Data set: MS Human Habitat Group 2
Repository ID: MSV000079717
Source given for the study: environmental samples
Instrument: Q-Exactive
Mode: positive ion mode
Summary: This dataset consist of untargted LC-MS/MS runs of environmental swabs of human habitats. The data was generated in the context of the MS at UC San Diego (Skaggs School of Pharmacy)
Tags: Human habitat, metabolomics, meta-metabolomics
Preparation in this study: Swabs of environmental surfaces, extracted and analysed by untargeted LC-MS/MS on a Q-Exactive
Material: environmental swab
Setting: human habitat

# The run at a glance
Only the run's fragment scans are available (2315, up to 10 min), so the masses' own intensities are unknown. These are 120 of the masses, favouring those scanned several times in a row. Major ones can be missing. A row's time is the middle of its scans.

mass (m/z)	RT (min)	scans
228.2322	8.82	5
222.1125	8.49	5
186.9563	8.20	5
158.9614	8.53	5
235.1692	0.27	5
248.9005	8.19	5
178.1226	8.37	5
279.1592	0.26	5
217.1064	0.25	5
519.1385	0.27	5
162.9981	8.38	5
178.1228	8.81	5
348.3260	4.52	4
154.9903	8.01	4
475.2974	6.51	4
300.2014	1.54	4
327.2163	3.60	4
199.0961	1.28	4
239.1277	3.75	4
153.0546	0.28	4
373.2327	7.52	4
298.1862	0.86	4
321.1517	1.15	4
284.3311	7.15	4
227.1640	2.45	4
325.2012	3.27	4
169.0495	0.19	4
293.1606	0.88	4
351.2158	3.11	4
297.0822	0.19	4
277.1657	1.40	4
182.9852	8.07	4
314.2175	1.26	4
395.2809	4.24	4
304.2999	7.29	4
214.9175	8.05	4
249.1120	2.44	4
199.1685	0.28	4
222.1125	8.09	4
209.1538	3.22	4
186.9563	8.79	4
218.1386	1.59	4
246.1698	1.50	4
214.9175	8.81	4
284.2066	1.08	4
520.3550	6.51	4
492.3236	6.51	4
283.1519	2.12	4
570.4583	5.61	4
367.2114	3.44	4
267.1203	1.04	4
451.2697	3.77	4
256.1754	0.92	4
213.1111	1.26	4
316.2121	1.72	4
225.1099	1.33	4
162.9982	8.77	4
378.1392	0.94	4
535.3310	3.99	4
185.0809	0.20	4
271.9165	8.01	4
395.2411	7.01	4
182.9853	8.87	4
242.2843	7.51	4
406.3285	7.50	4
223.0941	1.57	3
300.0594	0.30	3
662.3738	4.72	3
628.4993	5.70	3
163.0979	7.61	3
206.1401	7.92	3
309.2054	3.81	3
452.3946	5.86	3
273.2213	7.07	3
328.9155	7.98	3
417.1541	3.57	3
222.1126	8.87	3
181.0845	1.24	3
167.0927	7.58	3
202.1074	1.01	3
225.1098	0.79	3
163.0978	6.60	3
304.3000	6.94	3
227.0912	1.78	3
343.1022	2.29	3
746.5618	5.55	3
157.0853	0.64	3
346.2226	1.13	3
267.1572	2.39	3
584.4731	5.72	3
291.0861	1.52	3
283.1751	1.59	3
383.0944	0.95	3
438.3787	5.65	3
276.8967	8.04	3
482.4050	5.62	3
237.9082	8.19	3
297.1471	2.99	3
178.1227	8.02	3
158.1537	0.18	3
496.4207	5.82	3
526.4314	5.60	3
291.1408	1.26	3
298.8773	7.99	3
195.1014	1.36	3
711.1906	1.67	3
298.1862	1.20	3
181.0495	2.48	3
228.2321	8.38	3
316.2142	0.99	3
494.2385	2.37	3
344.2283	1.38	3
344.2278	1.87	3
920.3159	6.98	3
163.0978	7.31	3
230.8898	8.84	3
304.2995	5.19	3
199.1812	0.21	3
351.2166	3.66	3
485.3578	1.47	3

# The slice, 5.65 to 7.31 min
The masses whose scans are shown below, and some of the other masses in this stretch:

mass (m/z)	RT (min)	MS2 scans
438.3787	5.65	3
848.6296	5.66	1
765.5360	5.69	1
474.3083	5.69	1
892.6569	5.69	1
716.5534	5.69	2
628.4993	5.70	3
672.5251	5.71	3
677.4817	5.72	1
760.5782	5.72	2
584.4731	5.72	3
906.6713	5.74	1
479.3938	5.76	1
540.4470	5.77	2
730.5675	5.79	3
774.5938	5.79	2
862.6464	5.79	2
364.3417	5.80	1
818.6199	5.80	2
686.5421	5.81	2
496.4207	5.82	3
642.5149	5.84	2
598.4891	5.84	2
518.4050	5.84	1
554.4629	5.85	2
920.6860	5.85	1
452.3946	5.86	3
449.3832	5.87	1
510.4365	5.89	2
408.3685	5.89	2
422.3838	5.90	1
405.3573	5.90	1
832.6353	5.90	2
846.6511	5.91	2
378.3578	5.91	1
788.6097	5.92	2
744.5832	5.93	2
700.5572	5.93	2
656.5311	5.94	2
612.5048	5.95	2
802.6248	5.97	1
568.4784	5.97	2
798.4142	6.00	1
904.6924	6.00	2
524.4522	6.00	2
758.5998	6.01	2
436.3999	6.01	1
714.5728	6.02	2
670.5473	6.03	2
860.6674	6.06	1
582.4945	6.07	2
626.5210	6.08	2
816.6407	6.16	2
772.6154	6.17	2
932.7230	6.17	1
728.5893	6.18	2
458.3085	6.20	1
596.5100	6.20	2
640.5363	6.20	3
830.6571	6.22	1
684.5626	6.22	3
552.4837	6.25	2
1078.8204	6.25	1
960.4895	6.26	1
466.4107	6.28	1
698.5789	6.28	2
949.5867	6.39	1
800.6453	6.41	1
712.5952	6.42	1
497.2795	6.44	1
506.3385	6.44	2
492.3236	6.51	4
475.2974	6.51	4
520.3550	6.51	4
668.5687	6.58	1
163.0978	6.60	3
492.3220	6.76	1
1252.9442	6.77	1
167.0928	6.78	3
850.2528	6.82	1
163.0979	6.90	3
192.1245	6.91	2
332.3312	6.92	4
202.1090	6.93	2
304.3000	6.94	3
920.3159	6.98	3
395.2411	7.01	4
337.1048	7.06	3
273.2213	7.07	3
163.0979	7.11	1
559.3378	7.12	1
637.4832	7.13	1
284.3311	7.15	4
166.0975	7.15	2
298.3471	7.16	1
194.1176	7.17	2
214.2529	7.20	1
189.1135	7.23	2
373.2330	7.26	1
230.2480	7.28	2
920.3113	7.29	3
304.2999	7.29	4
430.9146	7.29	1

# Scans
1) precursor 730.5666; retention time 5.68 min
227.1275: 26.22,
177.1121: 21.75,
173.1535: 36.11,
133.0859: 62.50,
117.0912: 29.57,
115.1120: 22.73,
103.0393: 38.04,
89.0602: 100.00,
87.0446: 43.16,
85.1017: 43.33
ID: Likely formula C37H76O12 ([M+NH4]+, ion C37H80NO12+). Estimated probability 0.75. Class: Organooxygen compounds.
Fragment ions: 85.1017: C6H13+; 87.0446: C4H7O2+; 89.0602: C4H9O2+; 103.0393: C4H7O3+; 115.1120: C7H15O+; 117.0912: C6H13O2+; 173.1535: C10H21O2+; 177.1121: C8H17O4+; 227.1275: C12H19O4+
Chance of each structure for C37H76O12 [M+NH4]+: CCCCCCCCCCCCCCCOCCOCCOCCOCCOCCOCCOCCOCCOCCOCCOCCO, p=0.38; CCCCCCCCCCOCCOCCOCCOCCOCCOCCOCCOCCOCCOCCOCCOCCCCC, p=0.10; other, p=0.52

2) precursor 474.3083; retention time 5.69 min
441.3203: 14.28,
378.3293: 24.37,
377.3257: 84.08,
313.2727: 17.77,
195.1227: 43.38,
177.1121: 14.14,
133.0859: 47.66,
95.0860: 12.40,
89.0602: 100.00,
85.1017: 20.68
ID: [M+NH4]+ of C21H44O8S; a weak lead is CCCCCCCCCCCCCOCCOCCOCCOCCOS(=O)(=O)O or something close to it. Estimated probability 0.59.
Fragment ions: 85.1017: C6H13+; 89.0602: C4H9O2+; 95.0860: C7H11+; 177.1121: C8H17O4+; 195.1227: C8H19O5+; 313.2727: C19H37O3+; 377.3257: C21H45O5+ loss of H3NO3S

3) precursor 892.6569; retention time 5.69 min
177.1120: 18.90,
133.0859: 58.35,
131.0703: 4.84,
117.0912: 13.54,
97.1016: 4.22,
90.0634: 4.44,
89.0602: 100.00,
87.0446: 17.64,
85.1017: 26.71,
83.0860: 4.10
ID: [M+NH4]+ of C44H90O16; a weak lead is CCCCCCCCCCCCCCOCCOCCOCCOCCOCCOCCOCCOCCOCCOCCOCCOCCOCCOCCOCCO or something close to it. Estimated probability 0.52.
Fragment ions: 83.0860: C6H11+; 85.1017: C6H13+; 87.0446: C4H7O2+; 89.0602: C4H9O2+; 97.1016: C7H13+; 117.0912: C6H13O2+; 131.0703: C6H11O3+; 177.1120: C8H17O4+
Chance of each structure for C44H90O16 [M+NH4]+: CCCCCCCCCCCCCCOCCOCCOCCOCCOCCOCCOCCOCCOCCOCCOCCOCCOCCOCCOCCO, p=0.33; other, p=0.67

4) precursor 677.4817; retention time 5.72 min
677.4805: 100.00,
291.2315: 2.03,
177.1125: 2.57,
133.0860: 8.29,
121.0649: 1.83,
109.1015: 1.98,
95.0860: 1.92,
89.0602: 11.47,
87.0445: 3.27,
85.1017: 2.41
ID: Likely formula C34H70O11 ([M+Na]+, ion C34H70NaO11+). This ion alone may not settle the call. Estimated probability 0.89.
Fragment ions: 85.1017: C6H13+; 87.0445: C4H7O2+; 89.0602: C4H9O2+; 95.0860: C7H11+; 109.1015: C8H13+; 121.0649: C8H9O+; 177.1125: C8H17O4+; 291.2315: C19H31O2+; 677.4805: C34H70NaO11+ precursor

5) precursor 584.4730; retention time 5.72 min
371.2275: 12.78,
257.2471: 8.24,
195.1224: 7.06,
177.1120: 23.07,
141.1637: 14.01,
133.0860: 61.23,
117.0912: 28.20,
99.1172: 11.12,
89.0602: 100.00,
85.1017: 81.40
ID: [M+NH4]+ of C30H62O9; a weak lead is CCCCCCCCOCCOCCOCCOCCOCCOCCOCCOCCOCCCCCC or something close to it. This scan alone may not settle the call. Estimated probability 0.52.
Fragment ions: 85.1017: C6H13+; 89.0602: C4H9O2+; 99.1172: C7H15+; 117.0912: C6H13O2+; 141.1637: C10H21+; 177.1120: C8H17O4+; 195.1224: C8H19O5+; 257.2471: C16H33O2+; 371.2275: C16H35O9+

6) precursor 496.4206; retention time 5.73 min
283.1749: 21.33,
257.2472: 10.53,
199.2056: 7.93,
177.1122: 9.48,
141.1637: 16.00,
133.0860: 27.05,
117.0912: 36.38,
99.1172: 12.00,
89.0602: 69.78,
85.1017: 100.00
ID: [M+NH4]+ of C26H54O7; a weak lead is 3,6,9,12,15,18-Hexaoxadotriacontan-1-ol, CCCCCCCCCCCCCCOCCOCCOCCOCCOCCOCCO or something close to it. Estimated probability 0.54.
Fragment ions: 85.1017: C6H13+; 99.1172: C7H15+; 117.0912: C6H13O2+; 141.1637: C10H21+; 199.2056: C13H27O+; 257.2472: C16H33O2+; 283.1749: C12H27O7+

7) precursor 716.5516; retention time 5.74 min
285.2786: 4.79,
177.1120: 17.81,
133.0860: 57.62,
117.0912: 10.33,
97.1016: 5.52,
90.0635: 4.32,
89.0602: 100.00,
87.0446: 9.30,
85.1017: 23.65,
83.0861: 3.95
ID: [M+NH4]+ of C36H74O12; a weak lead is CCCCCCCCCCCCCCOCCOCCOCCOCCOCCOCCOCCOCCOCCOCCOCCO or something close to it. Estimated probability 0.69.
Fragment ions: 85.1017: C6H13+; 87.0446: C4H7O2+; 89.0602: C4H9O2+; 97.1016: C7H13+; 117.0912: C6H13O2+; 177.1120: C8H17O4+; 285.2786: C18H37O2+

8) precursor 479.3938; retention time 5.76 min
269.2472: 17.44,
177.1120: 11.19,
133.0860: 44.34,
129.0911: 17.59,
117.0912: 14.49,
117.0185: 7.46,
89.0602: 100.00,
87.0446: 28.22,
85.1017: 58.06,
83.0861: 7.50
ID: Elutes with scan 6, and together they fit one molecule, C26H54O7, as [M+NH4]+ there and [M+H]+ here. [M+H]+ of C26H54O7; a weak lead is 3,6,9,12,15,18-Hexaoxadotriacontan-1-ol, CCCCCCCCCCCCCCOCCOCCOCCOCCOCCOCCO or something close to it. Estimated probability 0.54.
Fragment ions: 83.0861: C6H11+; 85.1017: C6H13+; 87.0446: C4H7O2+; 117.0185: C4H5O4+; 117.0912: C6H13O2+; 129.0911: C7H13O2+

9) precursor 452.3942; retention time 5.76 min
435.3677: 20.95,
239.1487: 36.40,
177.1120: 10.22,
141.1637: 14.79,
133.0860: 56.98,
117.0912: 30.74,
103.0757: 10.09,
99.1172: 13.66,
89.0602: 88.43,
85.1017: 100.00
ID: [M+NH4]+ of C24H50O6; a weak lead is CCCCCCCCCCCCCCOCCOCCOCCOCCOCCO or something close to it. Estimated probability 0.68.
Fragment ions: 85.1017: C6H13+; 99.1172: C7H15+; 103.0757: C5H11O2+; 117.0912: C6H13O2+; 141.1637: C10H21+; 239.1487: C10H23O6+; 435.3677: C24H51O6+ loss of NH3

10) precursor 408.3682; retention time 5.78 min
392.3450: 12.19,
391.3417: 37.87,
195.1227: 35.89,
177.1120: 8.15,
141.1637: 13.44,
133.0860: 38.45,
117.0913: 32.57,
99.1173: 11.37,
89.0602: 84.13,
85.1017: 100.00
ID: Likely formula C22H46O5 ([M+NH4]+, ion C22H50NO5+). Estimated probability 0.98.
Fragment ions: 85.1017: C6H13+; 99.1173: C7H15+; 117.0913: C6H13O2+; 141.1637: C10H21+; 195.1227: C8H19O5+; 391.3417: C22H47O5+ loss of NH3
Chance of each structure for C22H46O5 [M+NH4]+: CCCCCCCCCCOCC(C)OCC(C)OCC(C)OCC(C)O, p=0.25; 2-[2-[2-(2-tetradecoxyethoxy)ethoxy]ethoxy]ethanol, CCCCCCCCCCCCCCOCCOCCOCCOCCO, p=0.14; 1-[2-[2-[2-(2-butoxyethoxy)ethoxy]ethoxy]ethoxy]decane, CCCCCCCCCCOCCOCCOCCOCCOCCCC, p=0.10; other, p=0.51

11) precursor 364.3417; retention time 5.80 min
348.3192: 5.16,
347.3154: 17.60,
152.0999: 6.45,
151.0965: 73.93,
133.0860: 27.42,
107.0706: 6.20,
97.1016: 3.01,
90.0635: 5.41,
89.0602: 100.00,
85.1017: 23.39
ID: [M+NH4]+ of C20H42O4; a weak lead is 2-[2-(2-tetradecoxyethoxy)ethoxy]ethanol, CCCCCCCCCCCCCCOCCOCCOCCO or something close to it. Estimated probability 0.61. Class: Organooxygen compounds.
Fragment ions: 85.1017: C6H13+; 107.0706: C4H11O3+; 151.0965: C6H15O4+; 347.3154: C20H43O4+ loss of NH3

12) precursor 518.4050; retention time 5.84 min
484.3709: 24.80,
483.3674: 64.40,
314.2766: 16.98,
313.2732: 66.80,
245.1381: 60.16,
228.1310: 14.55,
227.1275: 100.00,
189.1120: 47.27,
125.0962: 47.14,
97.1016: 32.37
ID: Best ion formula, uncertain: C28H56NO7+.
Fragment ions: 97.1016: C7H13+; 125.0962: C8H13O+; 189.1120: C9H17O4+; 227.1275: C12H19O4+; 245.1381: C12H21O5+; 313.2732: C19H37O3+; 483.3674: C28H51O6+ loss of H2O + NH3

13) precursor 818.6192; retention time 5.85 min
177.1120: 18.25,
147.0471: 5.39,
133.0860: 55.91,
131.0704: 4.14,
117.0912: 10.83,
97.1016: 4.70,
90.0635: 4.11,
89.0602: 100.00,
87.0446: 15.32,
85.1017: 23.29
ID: Likely formula C41H84O14 ([M+NH4]+, ion C41H88NO14+). Estimated probability 0.83.
Fragment ions: 85.1017: C6H13+; 87.0446: C4H7O2+; 89.0602: C4H9O2+; 97.1016: C7H13+; 117.0912: C6H13O2+; 131.0704: C6H11O3+; 177.1120: C8H17O4+
Chance of each structure for C41H84O14 [M+NH4]+: CCCCCCCCCCCCCCCOCCOCCOCCOCCOCCOCCOCCOCCOCCOCCOCCOCCOCCO, p=0.50; other, p=0.50

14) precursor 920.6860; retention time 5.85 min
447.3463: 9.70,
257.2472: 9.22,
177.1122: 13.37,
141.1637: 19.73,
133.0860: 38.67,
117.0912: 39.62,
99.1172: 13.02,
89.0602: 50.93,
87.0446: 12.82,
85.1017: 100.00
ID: Best ion formula, uncertain: C46H98NO16+. Estimated probability 0.57.
Fragment ions: 85.1017: C6H13+; 87.0446: C4H7O2+; 89.0602: C4H9O2+; 99.1172: C7H15+; 117.0912: C6H13O2+; 141.1637: C10H21+; 177.1122: C8H17O4+; 257.2472: C16H33O2+; 447.3463: C28H47O4+
Chance of each structure for C46H94O16 [M+NH4]+: CCCCCCCCCCOCC(C)OCC(C)OCC(C)OCC(C)OCC(C)OCC(C)OCCOCCOCCOCCOCCOCCOCCOCCOCCO (in silico), p=0.16; other, p=0.84

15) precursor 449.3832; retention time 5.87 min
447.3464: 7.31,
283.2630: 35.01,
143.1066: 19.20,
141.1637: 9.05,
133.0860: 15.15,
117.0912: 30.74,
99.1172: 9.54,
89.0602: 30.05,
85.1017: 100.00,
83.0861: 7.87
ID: [M+H]+ of C25H52O6; a weak lead is CCCCCCCCCCCCCCCOCCOCCOCCOCCOCCO or something close to it. Estimated probability 0.51.
Fragment ions: 83.0861: C6H11+; 85.1017: C6H13+; 99.1172: C7H15+; 117.0912: C6H13O2+; 141.1637: C10H21+; 143.1066: C8H15O2+
Chance of each structure for C25H52O6 [M+H]+: CCCCCCCCCCCCCCCOCCOCCOCCOCCOCCO, p=0.26; CC(C)CCCC(C)CCCC(C)CCOCCOCCOCCOCCOCCO, p=0.04; other, p=0.70

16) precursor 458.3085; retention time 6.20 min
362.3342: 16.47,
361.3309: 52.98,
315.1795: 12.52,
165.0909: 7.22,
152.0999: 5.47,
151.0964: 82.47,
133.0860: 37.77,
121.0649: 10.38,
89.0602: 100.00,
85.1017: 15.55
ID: Candidate ion formulas, none certain: C22H45NNaO7+, score 0.14. Small ions: 121.0649 C8H9O+, 89.0602 C4H9O2+, 85.1017 C6H13+. Possible markers: 89.0602 (polyethylene glycol unit).

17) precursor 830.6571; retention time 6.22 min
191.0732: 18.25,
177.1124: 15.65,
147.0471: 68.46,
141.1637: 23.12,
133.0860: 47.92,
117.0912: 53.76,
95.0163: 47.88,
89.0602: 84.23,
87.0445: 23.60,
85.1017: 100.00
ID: Likely formula C43H88O13 ([M+NH4]+, ion C43H92NO13+). This scan alone may not settle the call. Estimated probability 0.87.
Fragment ions: 85.1017: C6H13+; 87.0445: C4H7O2+; 89.0602: C4H9O2+; 117.0912: C6H13O2+; 141.1637: C10H21+; 177.1124: C8H17O4+; 191.0732: C14H9N+•

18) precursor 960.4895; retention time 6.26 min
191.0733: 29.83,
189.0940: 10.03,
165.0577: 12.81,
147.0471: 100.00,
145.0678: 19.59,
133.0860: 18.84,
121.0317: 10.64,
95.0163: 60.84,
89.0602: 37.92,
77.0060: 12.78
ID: Small ions: 89.0602 C4H9O2+. Possible markers: 89.0602 (polyethylene glycol unit).

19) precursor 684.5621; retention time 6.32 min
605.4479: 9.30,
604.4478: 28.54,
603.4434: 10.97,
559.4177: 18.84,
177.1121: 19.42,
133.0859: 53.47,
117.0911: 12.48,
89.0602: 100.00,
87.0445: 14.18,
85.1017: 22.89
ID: Likely formula C36H74O10 ([M+NH4]+, ion C36H78NO10+). Estimated probability 0.78.
Fragment ions: 85.1017: C6H13+; 87.0445: C4H7O2+; 117.0911: C6H13O2+
Chance of each structure for C36H74O10 [M+NH4]+: CCCCCCCCCCCCCCCCCCOCCOCCOCCOCCOCCOCCOCCOCCOCCO, p=0.44; other, p=0.56

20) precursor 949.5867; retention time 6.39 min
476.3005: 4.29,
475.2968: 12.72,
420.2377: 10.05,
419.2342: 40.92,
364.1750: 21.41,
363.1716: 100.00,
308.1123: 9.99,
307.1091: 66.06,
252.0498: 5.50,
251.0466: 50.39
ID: Best ion formula, uncertain: C56H87O8P2+. Estimated probability 0.68.
Fragment ions: 251.0466: C12H12O4P+; 307.1091: C16H20O4P+

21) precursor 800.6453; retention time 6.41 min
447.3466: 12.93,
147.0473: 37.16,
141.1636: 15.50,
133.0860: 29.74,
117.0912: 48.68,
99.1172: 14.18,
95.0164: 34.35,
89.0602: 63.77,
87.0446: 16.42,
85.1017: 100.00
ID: Small ions: 141.1636 C10H21+, 117.0912 C6H13O2+, 99.1172 C7H15+, 89.0602 C4H9O2+, 87.0446 C4H7O2+, 85.1017 C6H13+. Possible markers: 89.0602 (polyethylene glycol unit).

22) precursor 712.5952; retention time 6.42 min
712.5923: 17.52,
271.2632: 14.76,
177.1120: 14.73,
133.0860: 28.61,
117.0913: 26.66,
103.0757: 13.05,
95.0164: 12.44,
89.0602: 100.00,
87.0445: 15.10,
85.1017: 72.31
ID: Best ion formula, uncertain: C38H82NO10+. Estimated probability 0.52.
Fragment ions: 85.1017: C6H13+; 87.0445: C4H7O2+; 103.0757: C5H11O2+; 117.0913: C6H13O2+; 271.2632: C17H35O2+; 712.5923: C38H82NO10+ precursor
Chance of each structure for C38H78O10 [M+NH4]+: CCCCCCCCCCCCCCOCC(C)OCC(C)OCC(C)OCC(C)OCC(C)OCC(C)OCCOCCOCCO, p=0.22; CCCCCCCCCCCCCCCOCC(C)OCC(C)OCC(C)OCC(C)OCC(C)OCCOCCOCCOCCO, p=0.04; other, p=0.74

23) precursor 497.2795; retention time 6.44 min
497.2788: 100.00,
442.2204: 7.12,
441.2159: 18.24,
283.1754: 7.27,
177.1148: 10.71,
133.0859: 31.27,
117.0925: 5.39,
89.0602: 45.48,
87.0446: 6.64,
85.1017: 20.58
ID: Composition C28H43NaO4P+; not identified further. This ion alone may not settle the call.

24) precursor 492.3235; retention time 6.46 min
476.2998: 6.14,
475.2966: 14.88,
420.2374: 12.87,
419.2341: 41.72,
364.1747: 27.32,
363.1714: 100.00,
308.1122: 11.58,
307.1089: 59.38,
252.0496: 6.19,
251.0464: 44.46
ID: Tentatively bis(2,4-ditert-butylphenyl) hydrogen phosphate, CC(C)(C)c1ccc(OP(=O)(O)Oc2ccc(C(C)(C)C)cc2C(C)(C)C)c(C(C)(C)C)c1 (C28H43O4P, [M+NH4]+). Estimated probability 0.64.
Fragment ions: 251.0464: C12H12O4P+; 307.1089: C16H20O4P+ loss of C12H27N; 363.1714: C20H28O4P+ loss of C8H19N; 419.2341: C24H36O4P+ loss of C4H11N; 475.2966: C28H44O4P+ loss of NH3
Chance of each structure for C28H43O4P [M+NH4]+: bis(2,4-ditert-butylphenyl) hydrogen phosphate, CC(C)(C)c1ccc(OP(=O)(O)Oc2ccc(C(C)(C)C)cc2C(C)(C)C)c(C(C)(C)C)c1, p=0.64; bis(2,6-ditert-butylphenyl) hydrogen phosphate, CC(C)(C)c1cccc(C(C)(C)C)c1OP(=O)(O)Oc1c(C(C)(C)C)cccc1C(C)(C)C, p=0.04; bis(3,5-ditert-butylphenyl) hydrogen phosphate, CC(C)(C)c1cc(OP(=O)(O)Oc2cc(C(C)(C)C)cc(C(C)(C)C)c2)cc(C(C)(C)C)c1, p=0.03; other, p=0.29

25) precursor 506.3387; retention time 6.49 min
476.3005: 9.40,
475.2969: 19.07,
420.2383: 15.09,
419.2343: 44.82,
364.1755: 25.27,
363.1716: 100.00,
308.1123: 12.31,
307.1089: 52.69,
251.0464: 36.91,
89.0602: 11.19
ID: Candidate ion formulas, none certain: C29H49NO4P+, score 0.13. Precursor loses CH5N to 475.2969. Small ions: 89.0602 C4H9O2+.

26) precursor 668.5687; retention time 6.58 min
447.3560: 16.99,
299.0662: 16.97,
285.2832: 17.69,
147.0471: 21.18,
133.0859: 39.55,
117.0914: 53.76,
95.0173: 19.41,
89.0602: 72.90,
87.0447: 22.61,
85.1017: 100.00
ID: Small ions: 117.0914 C6H13O2+, 89.0602 C4H9O2+, 87.0447 C4H7O2+, 85.1017 C6H13+. Possible markers: 89.0602 (polyethylene glycol unit).

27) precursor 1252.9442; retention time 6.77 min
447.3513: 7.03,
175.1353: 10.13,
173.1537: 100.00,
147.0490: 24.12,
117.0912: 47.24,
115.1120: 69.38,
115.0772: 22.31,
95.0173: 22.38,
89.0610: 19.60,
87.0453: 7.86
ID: Small ions: 117.0912 C6H13O2+, 115.1120 C7H15O+.

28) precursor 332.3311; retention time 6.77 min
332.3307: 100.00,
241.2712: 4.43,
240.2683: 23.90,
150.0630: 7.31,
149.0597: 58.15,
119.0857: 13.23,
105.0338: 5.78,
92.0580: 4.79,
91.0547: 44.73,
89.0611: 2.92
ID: Composition C23H42N+; not identified further. Estimated probability 1.00.
Fragment ions: 91.0547: C7H7+; 119.0857: C9H11+; 240.2683: C16H34N+ loss of C7H8; 332.3307: C23H42N+ precursor

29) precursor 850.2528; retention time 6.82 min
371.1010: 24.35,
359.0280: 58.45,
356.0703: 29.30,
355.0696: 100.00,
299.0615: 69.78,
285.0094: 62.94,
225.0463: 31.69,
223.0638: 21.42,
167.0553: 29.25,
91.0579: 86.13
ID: Reads as siloxane background ion. Estimated probability 0.95.

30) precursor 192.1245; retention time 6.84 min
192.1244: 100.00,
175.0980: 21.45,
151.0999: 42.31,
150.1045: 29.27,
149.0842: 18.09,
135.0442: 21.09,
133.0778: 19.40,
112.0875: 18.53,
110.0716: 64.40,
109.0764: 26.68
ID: Composition C9H14N5+; not identified further. This scan alone may not settle the call.

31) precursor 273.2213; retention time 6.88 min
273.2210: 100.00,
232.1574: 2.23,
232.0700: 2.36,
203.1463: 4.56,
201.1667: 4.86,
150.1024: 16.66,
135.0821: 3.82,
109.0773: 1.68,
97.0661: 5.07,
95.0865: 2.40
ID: Likely formula C19H28O ([M+H]+, ion C19H29O+).

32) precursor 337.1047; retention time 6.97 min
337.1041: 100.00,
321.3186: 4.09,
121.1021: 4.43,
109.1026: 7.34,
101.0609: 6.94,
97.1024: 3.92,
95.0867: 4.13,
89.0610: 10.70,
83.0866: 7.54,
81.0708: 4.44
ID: Best ion formula, uncertain: C18H18NaO5+.

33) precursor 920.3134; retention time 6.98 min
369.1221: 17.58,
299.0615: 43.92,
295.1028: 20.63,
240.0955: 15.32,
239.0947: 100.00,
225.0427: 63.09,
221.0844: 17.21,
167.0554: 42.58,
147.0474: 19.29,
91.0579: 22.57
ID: Reads as siloxane background ion. Estimated probability 0.95.

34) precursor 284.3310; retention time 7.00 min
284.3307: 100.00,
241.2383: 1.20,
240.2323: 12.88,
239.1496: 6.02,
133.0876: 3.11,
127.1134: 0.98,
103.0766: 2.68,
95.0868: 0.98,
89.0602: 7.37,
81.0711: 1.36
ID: Best ion formula, uncertain: C19H42N+. This spectrum alone may not be enough to confirm it.

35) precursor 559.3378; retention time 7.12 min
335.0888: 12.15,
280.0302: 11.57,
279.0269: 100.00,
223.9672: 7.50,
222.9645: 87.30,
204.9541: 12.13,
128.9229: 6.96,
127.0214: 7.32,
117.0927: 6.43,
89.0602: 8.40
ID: Small ions: 89.0602 C4H9O2+.

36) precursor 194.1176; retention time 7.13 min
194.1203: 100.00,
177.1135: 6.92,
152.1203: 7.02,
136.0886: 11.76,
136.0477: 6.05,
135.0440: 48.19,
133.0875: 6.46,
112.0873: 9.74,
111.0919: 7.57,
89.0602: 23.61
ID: Precursor loses C3H9N to 135.0440. Small ions: 89.0602 C4H9O2+. Possible markers: 89.0602 (polyethylene glycol unit).

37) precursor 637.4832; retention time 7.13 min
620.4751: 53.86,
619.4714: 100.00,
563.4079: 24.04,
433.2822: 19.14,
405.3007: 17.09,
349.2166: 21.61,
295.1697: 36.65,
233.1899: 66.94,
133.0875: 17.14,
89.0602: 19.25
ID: Precursor loses H2O to 619.4714. Small ions: 89.0602 C4H9O2+. Possible markers: 89.0602 (polyethylene glycol unit).

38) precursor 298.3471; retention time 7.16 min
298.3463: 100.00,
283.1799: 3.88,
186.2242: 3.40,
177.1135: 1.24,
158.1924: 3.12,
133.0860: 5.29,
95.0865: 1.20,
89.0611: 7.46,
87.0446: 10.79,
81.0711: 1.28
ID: Small ions: 87.0446 C4H7O2+.

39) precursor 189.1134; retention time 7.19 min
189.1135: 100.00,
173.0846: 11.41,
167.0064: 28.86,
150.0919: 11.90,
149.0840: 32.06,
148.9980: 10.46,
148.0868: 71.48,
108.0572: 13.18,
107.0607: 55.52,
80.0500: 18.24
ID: Best ion formula, uncertain: C10H13N4+. Estimated probability 0.88.
Fragment ions: 80.0500: C5H6N+ loss of C5H7N3; 107.0607: C6H7N2+ loss of C4H6N2; 148.0868: C8H10N3+ loss of C2H3N; 189.1135: C10H13N4+ precursor

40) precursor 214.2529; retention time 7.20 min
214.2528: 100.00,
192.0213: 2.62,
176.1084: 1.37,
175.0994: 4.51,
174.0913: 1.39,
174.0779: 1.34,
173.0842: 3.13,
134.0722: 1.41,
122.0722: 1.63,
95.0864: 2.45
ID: Best ion formula, uncertain: C14H32N+.

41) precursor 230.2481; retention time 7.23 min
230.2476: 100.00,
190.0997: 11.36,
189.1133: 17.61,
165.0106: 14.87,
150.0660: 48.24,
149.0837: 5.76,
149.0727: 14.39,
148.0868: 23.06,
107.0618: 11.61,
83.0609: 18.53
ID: Best ion formula, uncertain: C14H32NO+. This scan alone may not settle the call. Some main peaks are unassigned, so the spectrum may be mixed.

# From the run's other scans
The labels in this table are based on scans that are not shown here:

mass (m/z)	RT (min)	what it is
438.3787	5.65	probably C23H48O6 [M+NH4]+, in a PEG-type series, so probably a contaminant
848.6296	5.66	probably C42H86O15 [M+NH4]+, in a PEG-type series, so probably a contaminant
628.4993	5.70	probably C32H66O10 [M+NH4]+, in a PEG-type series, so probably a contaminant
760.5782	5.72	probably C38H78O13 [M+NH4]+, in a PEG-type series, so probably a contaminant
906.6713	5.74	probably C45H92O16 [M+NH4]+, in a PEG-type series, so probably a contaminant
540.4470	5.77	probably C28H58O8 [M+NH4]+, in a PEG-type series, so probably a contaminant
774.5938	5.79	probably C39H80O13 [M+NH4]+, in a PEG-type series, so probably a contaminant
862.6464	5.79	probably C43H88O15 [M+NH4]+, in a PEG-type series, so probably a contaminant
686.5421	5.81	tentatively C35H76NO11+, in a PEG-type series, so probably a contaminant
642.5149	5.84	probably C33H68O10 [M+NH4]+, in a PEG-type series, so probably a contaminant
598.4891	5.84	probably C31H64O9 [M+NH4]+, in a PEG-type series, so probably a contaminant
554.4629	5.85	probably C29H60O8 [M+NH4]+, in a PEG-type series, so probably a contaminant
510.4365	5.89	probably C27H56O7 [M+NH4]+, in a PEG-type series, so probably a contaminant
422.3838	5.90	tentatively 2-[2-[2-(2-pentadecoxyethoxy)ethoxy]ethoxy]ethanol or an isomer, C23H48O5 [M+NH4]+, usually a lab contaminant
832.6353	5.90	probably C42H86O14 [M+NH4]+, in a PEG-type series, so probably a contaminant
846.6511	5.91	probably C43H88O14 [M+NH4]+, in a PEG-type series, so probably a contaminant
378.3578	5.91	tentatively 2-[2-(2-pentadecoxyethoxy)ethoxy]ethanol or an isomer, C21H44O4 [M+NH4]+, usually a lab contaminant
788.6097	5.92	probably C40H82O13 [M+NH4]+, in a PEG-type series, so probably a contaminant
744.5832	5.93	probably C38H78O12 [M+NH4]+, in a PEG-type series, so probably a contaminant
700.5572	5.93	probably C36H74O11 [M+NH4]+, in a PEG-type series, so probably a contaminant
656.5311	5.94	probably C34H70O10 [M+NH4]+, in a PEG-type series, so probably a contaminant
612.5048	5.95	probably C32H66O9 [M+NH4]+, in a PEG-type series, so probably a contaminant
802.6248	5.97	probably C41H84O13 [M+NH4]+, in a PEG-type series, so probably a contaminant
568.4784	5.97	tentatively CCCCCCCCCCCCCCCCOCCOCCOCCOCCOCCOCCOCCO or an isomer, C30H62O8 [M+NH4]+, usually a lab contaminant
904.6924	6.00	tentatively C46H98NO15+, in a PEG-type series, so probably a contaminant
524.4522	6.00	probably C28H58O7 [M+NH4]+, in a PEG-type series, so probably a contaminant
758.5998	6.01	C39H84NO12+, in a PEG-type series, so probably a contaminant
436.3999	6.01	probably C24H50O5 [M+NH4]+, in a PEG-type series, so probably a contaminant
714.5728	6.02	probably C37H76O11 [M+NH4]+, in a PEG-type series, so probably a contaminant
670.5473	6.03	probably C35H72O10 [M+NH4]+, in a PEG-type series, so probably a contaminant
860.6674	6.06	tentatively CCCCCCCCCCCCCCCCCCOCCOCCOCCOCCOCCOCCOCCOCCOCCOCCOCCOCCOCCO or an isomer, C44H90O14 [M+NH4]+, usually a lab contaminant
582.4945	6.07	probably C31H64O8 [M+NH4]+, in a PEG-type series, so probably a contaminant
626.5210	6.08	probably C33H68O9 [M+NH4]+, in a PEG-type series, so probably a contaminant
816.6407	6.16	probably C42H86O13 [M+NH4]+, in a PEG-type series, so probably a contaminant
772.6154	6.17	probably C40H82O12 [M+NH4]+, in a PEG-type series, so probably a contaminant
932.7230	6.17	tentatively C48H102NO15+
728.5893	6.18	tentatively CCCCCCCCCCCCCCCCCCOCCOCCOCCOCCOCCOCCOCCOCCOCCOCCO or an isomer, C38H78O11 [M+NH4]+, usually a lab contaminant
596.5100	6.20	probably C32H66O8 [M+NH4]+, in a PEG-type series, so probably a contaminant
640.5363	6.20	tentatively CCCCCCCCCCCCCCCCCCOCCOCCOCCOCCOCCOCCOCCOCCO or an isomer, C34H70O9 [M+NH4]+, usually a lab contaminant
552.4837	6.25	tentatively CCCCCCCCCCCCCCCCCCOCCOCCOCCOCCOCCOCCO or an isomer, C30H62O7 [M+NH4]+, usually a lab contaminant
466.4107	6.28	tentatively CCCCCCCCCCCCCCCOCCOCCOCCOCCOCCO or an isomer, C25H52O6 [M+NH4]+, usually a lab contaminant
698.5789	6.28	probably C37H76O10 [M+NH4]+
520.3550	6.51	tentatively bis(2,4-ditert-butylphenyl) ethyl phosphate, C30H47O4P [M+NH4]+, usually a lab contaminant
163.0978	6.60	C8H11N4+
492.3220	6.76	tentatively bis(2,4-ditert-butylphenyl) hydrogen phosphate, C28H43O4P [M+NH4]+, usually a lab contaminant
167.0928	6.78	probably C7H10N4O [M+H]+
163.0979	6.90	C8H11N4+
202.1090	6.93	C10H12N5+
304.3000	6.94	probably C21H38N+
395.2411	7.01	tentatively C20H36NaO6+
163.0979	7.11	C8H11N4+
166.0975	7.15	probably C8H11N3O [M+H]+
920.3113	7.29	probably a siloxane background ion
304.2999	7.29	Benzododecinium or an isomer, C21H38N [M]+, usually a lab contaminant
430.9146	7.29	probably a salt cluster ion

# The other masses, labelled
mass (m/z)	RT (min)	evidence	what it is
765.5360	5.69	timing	probably [M+Na]+ of the molecule that gives 760.5782 (C38H78O13), in a PEG-type series, so probably a contaminant
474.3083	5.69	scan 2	tentatively CCCCCCCCCCCCCOCCOCCOCCOCCOS(=O)(=O)O or an isomer, C21H44O8S [M+NH4]+, usually a lab contaminant
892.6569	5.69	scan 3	tentatively CCCCCCCCCCCCCCOCCOCCOCCOCCOCCOCCOCCOCCOCCOCCOCCOCCOCCOCCOCCO or an isomer, C44H90O16 [M+NH4]+, usually a lab contaminant
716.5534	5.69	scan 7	tentatively CCCCCCCCCCCCCCOCCOCCOCCOCCOCCOCCOCCOCCOCCOCCOCCO or an isomer, C36H74O12 [M+NH4]+, usually a lab contaminant
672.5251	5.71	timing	probably [M+NH4]+ of the molecule that gives 677.4817 (C34H70O11)
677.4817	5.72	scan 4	probably C34H70O11 [M+Na]+
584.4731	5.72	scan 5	tentatively CCCCCCCCOCCOCCOCCOCCOCCOCCOCCOCCOCCCCCC or an isomer, C30H62O9 [M+NH4]+, usually a lab contaminant
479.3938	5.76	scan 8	tentatively 3,6,9,12,15,18-Hexaoxadotriacontan-1-ol or an isomer, C26H54O7 [M+H]+, usually a lab contaminant
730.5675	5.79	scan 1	probably C37H76O12 [M+NH4]+, in a PEG-type series, so probably a contaminant
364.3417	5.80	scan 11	tentatively 2-[2-(2-tetradecoxyethoxy)ethoxy]ethanol or an isomer, C20H42O4 [M+NH4]+, usually a lab contaminant
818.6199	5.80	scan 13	probably C41H84O14 [M+NH4]+, in a PEG-type series, so probably a contaminant
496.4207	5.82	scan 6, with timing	probably [M+NH4]+ of the molecule that gives 479.3938 (tentatively 3,6,9,12,15,18-Hexaoxadotriacontan-1-ol or an isomer), usually a lab contaminant
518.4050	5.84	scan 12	tentatively C28H56NO7+
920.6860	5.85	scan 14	tentatively C46H98NO16+, in a PEG-type series, so probably a contaminant
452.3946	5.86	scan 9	tentatively CCCCCCCCCCCCCCOCCOCCOCCOCCOCCO or an isomer, C24H50O6 [M+NH4]+, usually a lab contaminant
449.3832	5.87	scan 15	tentatively CCCCCCCCCCCCCCCOCCOCCOCCOCCOCCO or an isomer, C25H52O6 [M+H]+, usually a lab contaminant
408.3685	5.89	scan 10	probably C22H46O5 [M+NH4]+, in a PEG-type series, so probably a contaminant
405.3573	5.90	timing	probably [M+H]+ of the molecule that gives 422.3838 (C23H48O5), usually a lab contaminant
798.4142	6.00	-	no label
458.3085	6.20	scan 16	no label
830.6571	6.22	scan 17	probably C43H88O13 [M+NH4]+
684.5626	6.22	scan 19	probably C36H74O10 [M+NH4]+, in a PEG-type series, so probably a contaminant
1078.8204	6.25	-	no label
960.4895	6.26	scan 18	no label
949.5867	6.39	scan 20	tentatively C56H87O8P2+
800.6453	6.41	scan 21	no label
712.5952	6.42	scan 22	tentatively C38H82NO10+
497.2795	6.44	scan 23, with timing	probably [M+Na]+ of the molecule that gives 492.3236 (C28H43O4P), usually a lab contaminant
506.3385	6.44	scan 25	no label
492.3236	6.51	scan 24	tentatively bis(2,4-ditert-butylphenyl) hydrogen phosphate, C28H43O4P [M+NH4]+, usually a lab contaminant
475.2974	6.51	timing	probably [M+H]+ of the molecule that gives 492.3236 (C28H43O4P), usually a lab contaminant
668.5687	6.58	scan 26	no label
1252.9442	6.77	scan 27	no label
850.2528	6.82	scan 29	probably a siloxane background ion
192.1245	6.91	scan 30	probably C9H14N5+
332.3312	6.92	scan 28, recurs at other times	C23H42N+ (perhaps background, or a peak's tail)
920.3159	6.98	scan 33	probably a siloxane background ion
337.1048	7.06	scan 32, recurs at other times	tentatively C18H18NaO5+ (perhaps background, or a peak's tail)
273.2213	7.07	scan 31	probably C19H28O [M+H]+
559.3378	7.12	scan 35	no label
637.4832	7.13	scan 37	no label
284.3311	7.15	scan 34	tentatively C19H42N+
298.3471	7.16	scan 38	no label
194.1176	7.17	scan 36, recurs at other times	no label (perhaps background, or a peak's tail)
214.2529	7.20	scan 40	tentatively C14H32N+
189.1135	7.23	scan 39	tentatively C10H13N4+
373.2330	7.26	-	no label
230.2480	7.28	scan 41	tentatively C14H32NO+ (the spectrum may be mixed)

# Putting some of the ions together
- At 5.72 min, 2 masses probably come from one molecule, C34H70O11: 677.4817 [M+Na]+ and 672.5251 [M+NH4]+.
- At 5.72 min, 2 masses probably come from one molecule, C38H78O13, in a PEG-type series, so probably a contaminant: 760.5782 [M+NH4]+ and 765.5360 [M+Na]+.
- At 5.76 min, 2 masses probably come from one molecule, tentatively 3,6,9,12,15,18-Hexaoxadotriacontan-1-ol or an isomer (C26H54O7), usually a lab contaminant: 479.3938 [M+H]+ and 496.4207 [M+NH4]+.
- At 5.90 min, 2 masses probably come from one molecule, tentatively 2-[2-[2-(2-pentadecoxyethoxy)ethoxy]ethoxy]ethanol or an isomer (C23H48O5), usually a lab contaminant: 422.3838 [M+NH4]+ and 405.3573 [M+H]+.
- At 6.51 min, 3 masses probably come from one molecule, tentatively bis(2,4-ditert-butylphenyl) hydrogen phosphate (C28H43O4P), usually a lab contaminant: 492.3236 [M+NH4]+, 475.2974 [M+H]+ and 497.2795 [M+Na]+.